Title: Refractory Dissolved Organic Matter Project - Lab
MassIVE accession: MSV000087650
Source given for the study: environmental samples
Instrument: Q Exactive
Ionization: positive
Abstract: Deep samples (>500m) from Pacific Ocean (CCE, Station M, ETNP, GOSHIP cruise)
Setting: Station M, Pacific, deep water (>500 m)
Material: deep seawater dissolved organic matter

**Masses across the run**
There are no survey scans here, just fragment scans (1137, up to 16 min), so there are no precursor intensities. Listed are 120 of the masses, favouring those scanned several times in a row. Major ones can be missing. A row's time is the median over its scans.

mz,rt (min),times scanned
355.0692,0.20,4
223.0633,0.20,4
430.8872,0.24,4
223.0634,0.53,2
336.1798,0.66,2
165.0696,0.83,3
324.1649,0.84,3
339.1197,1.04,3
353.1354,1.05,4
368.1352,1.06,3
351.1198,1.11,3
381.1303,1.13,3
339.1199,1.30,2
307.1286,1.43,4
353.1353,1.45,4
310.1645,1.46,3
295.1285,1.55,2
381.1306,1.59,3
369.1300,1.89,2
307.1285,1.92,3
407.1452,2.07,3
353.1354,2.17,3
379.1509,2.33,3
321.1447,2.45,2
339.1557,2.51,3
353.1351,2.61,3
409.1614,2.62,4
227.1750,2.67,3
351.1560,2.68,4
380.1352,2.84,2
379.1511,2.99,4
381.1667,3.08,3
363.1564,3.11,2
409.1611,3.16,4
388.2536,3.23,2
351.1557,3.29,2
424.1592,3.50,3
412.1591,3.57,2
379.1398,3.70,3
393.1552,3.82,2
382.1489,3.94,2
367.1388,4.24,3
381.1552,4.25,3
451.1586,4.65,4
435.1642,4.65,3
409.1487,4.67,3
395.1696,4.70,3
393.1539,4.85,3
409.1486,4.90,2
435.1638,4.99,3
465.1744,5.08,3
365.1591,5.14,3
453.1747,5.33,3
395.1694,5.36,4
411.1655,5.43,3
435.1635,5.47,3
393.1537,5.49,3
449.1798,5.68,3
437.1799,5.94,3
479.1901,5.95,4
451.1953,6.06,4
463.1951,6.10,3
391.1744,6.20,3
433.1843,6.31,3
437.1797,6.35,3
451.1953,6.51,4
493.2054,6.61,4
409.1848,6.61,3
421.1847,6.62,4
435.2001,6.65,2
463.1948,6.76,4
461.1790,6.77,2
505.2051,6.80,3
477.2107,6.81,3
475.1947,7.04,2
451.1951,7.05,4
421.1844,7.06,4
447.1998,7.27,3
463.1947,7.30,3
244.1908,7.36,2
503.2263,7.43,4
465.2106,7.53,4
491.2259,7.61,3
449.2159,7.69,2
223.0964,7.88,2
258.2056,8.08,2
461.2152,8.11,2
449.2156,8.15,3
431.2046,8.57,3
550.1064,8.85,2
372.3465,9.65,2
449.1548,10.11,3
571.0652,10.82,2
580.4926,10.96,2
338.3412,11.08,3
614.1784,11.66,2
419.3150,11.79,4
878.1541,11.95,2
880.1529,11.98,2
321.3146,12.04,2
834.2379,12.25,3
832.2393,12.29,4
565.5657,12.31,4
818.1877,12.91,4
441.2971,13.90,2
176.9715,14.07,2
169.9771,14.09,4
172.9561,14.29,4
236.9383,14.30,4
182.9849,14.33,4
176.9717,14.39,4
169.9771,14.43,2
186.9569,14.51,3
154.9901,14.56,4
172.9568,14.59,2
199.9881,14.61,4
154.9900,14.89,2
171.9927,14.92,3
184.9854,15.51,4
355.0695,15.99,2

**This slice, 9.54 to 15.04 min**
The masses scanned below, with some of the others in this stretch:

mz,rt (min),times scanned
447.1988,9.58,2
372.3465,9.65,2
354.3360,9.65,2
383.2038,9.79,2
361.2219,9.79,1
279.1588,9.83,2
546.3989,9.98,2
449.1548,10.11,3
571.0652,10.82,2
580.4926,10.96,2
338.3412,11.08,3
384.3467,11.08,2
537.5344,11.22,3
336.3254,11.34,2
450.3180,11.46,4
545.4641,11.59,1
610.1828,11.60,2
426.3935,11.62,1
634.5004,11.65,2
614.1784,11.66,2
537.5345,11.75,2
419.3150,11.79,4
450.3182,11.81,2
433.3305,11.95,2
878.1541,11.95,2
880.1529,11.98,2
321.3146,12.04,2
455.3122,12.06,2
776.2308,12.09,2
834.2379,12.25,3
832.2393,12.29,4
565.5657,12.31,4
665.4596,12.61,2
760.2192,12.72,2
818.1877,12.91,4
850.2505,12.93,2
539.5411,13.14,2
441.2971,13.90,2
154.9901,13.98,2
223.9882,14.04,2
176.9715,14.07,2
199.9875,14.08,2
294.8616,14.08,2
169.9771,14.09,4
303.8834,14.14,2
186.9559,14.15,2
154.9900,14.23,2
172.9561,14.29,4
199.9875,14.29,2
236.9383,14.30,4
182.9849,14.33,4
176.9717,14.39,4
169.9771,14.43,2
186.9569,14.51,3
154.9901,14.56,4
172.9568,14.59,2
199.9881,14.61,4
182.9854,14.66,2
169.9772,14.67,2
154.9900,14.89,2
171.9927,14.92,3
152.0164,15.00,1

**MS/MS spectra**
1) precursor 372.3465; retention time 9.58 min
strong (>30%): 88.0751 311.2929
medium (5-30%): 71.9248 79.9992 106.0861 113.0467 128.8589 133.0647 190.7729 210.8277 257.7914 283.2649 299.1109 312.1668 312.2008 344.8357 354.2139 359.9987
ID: Ion C22H46NO3+, likely [M+H]+ of C22H45NO3; structure open. Confidence 0.72. Likely class: Fatty Acyls.
Fragment ions: 88.0751 C4H10NO+; 106.0861 C4H12NO2+; 311.2929 C20H39O2+
Candidates for C22H45NO3 [M+H]+, with the chance of each: 2-(2-hydroxyethylamino)ethyl octadecanoate, CCCCCCCCCCCCCCCCCC(=O)OCCNCCO: 36%; 2-(2-aminoethoxy)ethyl octadecanoate, CCCCCCCCCCCCCCCCCC(=O)OCCOCCN: 19%; N,N-bis(2-hydroxyethyl)octadecanamide, CCCCCCCCCCCCCCCCCC(=O)N(CCO)CCO: 7%; something else: 38%

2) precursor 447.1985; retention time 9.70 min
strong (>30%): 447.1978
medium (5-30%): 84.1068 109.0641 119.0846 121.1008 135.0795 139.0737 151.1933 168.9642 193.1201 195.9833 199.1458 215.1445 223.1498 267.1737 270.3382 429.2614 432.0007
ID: Best ion formula, uncertain: C22H32NaO8+. A better scan would help confirm this.

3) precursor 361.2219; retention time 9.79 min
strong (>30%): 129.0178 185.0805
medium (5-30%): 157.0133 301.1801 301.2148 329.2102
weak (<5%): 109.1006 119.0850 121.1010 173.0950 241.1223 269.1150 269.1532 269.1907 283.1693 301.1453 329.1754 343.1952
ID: Likely Tributyl citrate, CCCCOC(=O)CC(O)(CC(=O)OCCCC)C(=O)OCCCC (C18H32O7, [M+H]+). Confidence 0.83. Likely class: Carboxylic acids and derivatives.
Fragment ions: 129.0178 C5H5O4+; 157.0133 C6H5O5+; 185.0805 C9H13O4+
Candidates for C18H32O7 [M+H]+, with the chance of each: Tributyl citrate, CCCCOC(=O)CC(O)(CC(=O)OCCCC)C(=O)OCCCC: 83%; tris(2-methylpropyl) 2-hydroxypropane-1,2,3-tricarboxylate, CC(C)COC(=O)CC(O)(CC(=O)OCC(C)C)C(=O)OCC(C)C: 4%; something else: 13%

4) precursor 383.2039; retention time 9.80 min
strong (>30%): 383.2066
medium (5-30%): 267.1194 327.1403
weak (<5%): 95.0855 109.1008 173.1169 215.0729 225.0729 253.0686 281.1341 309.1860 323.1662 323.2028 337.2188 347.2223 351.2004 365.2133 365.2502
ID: Appears at about the same time as scan 3, and together they fit one molecule, C18H32O7, as [M+H]+ there and [M+Na]+ here. From this scan alone: Precursor loses C4H8 to 327.1403. Small ions: 109.1008 C8H13+. Formula candidates: C24H31O2S+, score 0.14; C18H32NaO7+, score 0.14. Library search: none.

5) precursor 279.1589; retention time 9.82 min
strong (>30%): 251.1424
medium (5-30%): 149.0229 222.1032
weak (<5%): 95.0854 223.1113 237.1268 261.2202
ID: The ion is C16H23O4+. A better scan would help confirm this.

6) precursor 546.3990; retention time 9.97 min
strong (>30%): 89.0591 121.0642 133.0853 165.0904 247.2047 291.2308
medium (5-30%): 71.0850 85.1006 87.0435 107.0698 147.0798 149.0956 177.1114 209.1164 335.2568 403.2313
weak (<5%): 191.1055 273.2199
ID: Tentatively CCCCCCCCCc1ccc(OCCOCCOCCOCCOCCOCCOCCO)cc1 or a related isomer (C29H52O8, [M+NH4]+). Confidence 0.52. Likely class: Benzene and substituted derivatives.
Fragment ions: 71.0850 C5H11+; 85.1006 C6H13+; 87.0435 C4H7O2+; 107.0698 C4H11O3+; 121.0642 C8H9O+; 147.0798 C10H11O+; 149.0956 C10H13O+; 165.0904 C10H13O2+; 191.1055 C12H15O2+; 209.1164 C12H17O3+; 247.2047 C17H27O+; 273.2199 C19H29O+; 291.2308 C19H31O2+; 403.2313 C20H35O8+
Candidates for C29H52O8 [M+NH4]+, with the chance of each: CCCCCCCCCc1ccc(OCCOCCOCCOCCOCCOCCOCCO)cc1: 22%; CCCCCCC(C)(C)c1ccc(OCCOCCOCCOCCOCCOCCOCCO)cc1: 18%; something else: 60%

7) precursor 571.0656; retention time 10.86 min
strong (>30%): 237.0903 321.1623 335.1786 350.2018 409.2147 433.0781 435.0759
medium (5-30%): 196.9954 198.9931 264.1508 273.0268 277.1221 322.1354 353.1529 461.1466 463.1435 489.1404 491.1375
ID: Formula: undetermined. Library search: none.

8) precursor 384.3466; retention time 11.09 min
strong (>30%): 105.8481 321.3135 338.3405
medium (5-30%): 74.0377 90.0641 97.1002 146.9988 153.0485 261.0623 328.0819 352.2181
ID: The ion is C23H46NO3+.

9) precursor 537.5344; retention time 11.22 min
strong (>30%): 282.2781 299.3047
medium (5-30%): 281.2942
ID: Likely N-[2-(hexadecanoylamino)ethyl]hexadecanamide, CCCCCCCCCCCCCCCC(=O)NCCNC(=O)CCCCCCCCCCCCCCC or a close isomer (C34H68N2O2, [M+H]+). Confidence 0.73. Likely class: Fatty Acyls.
Fragment ions: 281.2942 C18H37N2+; 282.2781 C18H36NO+; 299.3047 C18H39N2O+

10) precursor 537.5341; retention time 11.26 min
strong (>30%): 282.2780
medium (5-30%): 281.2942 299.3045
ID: Likely N-[2-(hexadecanoylamino)ethyl]hexadecanamide, CCCCCCCCCCCCCCCC(=O)NCCNC(=O)CCCCCCCCCCCCCCC or a close isomer (C34H68N2O2, [M+H]+). Confidence 0.73. Likely class: Fatty Acyls.
Fragment ions: 281.2942 C18H37N2+; 282.2780 C18H36NO+; 299.3045 C18H39N2O+

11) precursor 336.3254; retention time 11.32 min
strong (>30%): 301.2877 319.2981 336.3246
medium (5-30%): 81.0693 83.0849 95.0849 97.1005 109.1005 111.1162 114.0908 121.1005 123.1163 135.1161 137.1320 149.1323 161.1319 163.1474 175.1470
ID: The ion is C22H42NO+. Confidence 0.99.
Fragment ions: 81.0693 C6H9+; 83.0849 C6H11+; 95.0849 C7H11+; 97.1005 C7H13+; 109.1005 C8H13+; 111.1162 C8H15+; 114.0908 C6H12NO+; 121.1005 C9H13+; 123.1163 C9H15+; 135.1161 C10H15+; 137.1320 C10H17+; 149.1323 C11H17+; 161.1319 C12H17+; 163.1474 C12H19+; 175.1470 C13H19+; 301.2877 C22H37+; 319.2981 C22H39O+; 336.3246 C22H42NO+ precursor

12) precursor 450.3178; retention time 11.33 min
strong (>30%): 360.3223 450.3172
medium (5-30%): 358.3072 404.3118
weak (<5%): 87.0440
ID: Formula candidates: C24H45NNaO5+, score 0.23. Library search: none.

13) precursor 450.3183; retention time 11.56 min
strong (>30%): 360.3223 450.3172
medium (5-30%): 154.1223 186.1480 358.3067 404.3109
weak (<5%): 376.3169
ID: Small ions: 154.1223 C9H16NO+. Formula candidates: C24H45NNaO5+, score 0.18. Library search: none.

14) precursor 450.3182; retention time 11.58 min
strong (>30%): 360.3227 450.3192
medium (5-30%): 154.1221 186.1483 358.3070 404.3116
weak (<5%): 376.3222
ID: Small ions: 154.1221 C9H16NO+. Formula candidates: C24H45NNaO5+, score 0.23. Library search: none.

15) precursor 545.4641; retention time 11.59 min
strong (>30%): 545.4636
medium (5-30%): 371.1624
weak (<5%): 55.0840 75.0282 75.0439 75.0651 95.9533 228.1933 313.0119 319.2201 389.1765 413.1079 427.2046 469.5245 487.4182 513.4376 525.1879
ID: Precursor loses CH4O to 513.4376. Small ions: 75.0439 C3H7O2+. Formula: undetermined. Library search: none.

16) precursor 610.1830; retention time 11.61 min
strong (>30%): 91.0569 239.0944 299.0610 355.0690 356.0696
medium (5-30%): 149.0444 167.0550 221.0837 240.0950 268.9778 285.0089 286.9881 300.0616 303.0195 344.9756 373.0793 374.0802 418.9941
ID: Likely siloxane background ion. Confidence 0.95.

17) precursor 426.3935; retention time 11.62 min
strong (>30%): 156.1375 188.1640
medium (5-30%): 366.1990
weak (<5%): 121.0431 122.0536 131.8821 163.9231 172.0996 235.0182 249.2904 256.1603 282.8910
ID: Best ion formula, uncertain: C26H52NO3+. Confidence 0.87.
Fragment ions: 156.1375 C9H18NO+; 188.1640 C10H22NO2+

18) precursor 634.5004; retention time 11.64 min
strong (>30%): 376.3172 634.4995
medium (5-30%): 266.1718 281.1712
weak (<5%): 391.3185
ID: Formula candidates: C36H69NNaO6+, score 0.11. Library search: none.

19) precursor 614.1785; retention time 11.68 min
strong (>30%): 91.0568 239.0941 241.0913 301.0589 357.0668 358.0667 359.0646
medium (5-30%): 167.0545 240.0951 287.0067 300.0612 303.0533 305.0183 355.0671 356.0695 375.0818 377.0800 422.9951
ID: Formula candidates: C29H32N3O10S+, score 0.09. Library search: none.

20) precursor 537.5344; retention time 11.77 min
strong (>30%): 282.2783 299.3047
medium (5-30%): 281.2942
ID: Likely N-[2-(hexadecanoylamino)ethyl]hexadecanamide, CCCCCCCCCCCCCCCC(=O)NCCNC(=O)CCCCCCCCCCCCCCC or a close isomer (C34H68N2O2, [M+H]+). Confidence 0.73. Likely class: Fatty Acyls.
Fragment ions: 281.2942 C18H37N2+; 282.2783 C18H36NO+; 299.3047 C18H39N2O+

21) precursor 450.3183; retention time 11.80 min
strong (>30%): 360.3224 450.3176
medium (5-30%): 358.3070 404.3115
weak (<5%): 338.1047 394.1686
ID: Formula candidates: C24H45NNaO5+, score 0.11. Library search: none.

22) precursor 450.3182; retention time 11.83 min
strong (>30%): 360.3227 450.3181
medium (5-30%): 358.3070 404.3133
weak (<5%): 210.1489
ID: Formula candidates: C24H45NNaO5+, score 0.14. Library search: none.

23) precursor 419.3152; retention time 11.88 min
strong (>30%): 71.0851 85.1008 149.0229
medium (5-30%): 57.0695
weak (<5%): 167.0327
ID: Formula candidates: C26H43O4+, score 0.85. The first would be C26H42O4 as [M+H]+. If C26H43O4+: peaks explained: 167.0327 C8H7O4+, 149.0229 C8H5O3+, 85.1008 C6H13+, 71.0851 C5H11+, 57.0695 C4H9+. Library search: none.

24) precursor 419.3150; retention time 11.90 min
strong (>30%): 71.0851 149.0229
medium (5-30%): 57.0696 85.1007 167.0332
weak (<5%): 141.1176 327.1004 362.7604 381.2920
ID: Formula candidates: C26H43O4+, score 0.79. The first would be C26H42O4 as [M+H]+. If C26H43O4+: assigned ions: 167.0332 C8H7O4+, 149.0229 C8H5O3+, 85.1007 C6H13+, 71.0851 C5H11+, 57.0696 C4H9+. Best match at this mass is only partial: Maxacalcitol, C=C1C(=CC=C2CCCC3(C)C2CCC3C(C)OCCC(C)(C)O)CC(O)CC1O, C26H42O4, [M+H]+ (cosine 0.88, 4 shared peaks).

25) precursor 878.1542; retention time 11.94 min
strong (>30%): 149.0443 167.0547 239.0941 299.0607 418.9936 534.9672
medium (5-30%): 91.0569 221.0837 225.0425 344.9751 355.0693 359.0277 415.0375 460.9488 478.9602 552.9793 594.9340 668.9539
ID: Likely siloxane background ion. Confidence 0.95.

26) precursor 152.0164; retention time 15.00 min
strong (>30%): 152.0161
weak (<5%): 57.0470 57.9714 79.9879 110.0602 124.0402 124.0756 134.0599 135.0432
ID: Best ion formula, uncertain: C7H6NOS+.

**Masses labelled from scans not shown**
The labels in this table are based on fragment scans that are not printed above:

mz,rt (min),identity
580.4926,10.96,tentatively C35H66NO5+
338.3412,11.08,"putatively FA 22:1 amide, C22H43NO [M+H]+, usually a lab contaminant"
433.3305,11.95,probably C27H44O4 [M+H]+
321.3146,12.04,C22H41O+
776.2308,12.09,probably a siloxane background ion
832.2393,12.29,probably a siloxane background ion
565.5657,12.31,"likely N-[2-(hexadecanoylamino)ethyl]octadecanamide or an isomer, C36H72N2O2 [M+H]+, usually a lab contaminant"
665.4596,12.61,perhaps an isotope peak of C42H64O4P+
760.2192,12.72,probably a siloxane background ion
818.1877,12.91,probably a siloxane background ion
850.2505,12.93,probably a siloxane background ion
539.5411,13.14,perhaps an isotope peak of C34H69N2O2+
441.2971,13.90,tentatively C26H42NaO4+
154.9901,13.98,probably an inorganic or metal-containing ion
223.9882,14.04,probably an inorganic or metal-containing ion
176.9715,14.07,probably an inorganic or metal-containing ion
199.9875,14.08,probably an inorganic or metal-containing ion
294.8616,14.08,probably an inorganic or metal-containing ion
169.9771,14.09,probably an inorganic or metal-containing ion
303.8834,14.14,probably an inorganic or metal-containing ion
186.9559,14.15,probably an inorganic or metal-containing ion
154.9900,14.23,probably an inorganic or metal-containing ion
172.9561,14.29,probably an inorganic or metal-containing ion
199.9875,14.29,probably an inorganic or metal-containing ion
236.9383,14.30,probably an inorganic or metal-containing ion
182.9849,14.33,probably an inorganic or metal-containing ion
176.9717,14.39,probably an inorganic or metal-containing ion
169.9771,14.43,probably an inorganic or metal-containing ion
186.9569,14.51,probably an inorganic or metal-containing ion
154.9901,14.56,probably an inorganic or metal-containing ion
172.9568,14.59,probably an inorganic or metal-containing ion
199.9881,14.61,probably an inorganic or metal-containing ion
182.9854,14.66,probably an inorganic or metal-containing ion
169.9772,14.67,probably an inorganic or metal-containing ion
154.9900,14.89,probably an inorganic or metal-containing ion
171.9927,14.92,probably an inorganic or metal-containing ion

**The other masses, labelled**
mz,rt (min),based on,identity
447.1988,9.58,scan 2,tentatively C22H32NaO8+
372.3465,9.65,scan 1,probably C22H45NO3 [M+H]+
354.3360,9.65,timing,probably [M+H-H2O]+ of the molecule that gives 372.3465 (C22H45NO3)
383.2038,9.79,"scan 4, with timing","probably [M+Na]+ of the molecule that gives 361.2219 (likely Tributyl citrate), usually a lab contaminant"
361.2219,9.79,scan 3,"likely Tributyl citrate, C18H32O7 [M+H]+, usually a lab contaminant"
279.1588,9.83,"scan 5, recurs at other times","probably C16H23O4+ (perhaps background, or a peak's tail)"
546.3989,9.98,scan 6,"tentatively CCCCCCCCCc1ccc(OCCOCCOCCOCCOCCOCCOCCO)cc1 or an isomer, C29H52O8 [M+NH4]+, usually a lab contaminant"
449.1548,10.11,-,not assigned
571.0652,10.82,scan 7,not assigned
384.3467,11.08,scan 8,probably C23H46NO3+
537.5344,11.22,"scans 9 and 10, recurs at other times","likely N-[2-(hexadecanoylamino)ethyl]hexadecanamide or an isomer, C34H68N2O2 [M+H]+, usually a lab contaminant (perhaps background, or a peak's tail)"
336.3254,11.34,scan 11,C22H42NO+
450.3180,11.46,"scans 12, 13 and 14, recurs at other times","not assigned (perhaps background, or a peak's tail)"
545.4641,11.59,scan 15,not assigned
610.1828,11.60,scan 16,probably a siloxane background ion
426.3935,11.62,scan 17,tentatively C26H52NO3+
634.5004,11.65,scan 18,not assigned
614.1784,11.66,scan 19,not assigned
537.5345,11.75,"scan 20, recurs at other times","likely N-[2-(hexadecanoylamino)ethyl]hexadecanamide or an isomer, C34H68N2O2 [M+H]+, usually a lab contaminant (perhaps background, or a peak's tail)"
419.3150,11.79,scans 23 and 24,not assigned
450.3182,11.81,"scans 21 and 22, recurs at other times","not assigned (perhaps background, or a peak's tail)"
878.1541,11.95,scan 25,probably a siloxane background ion
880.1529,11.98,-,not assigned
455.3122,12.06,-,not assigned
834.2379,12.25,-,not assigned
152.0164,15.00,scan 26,tentatively C7H6NOS+

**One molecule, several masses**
- At 9.65 min, 2 masses probably come from one molecule, C22H45NO3: 372.3465 [M+H]+ and 354.3360 [M+H-H2O]+.
- At 9.79 min, 2 masses probably come from one molecule, likely Tributyl citrate (C18H32O7), usually a lab contaminant: 361.2219 [M+H]+ and 383.2038 [M+Na]+.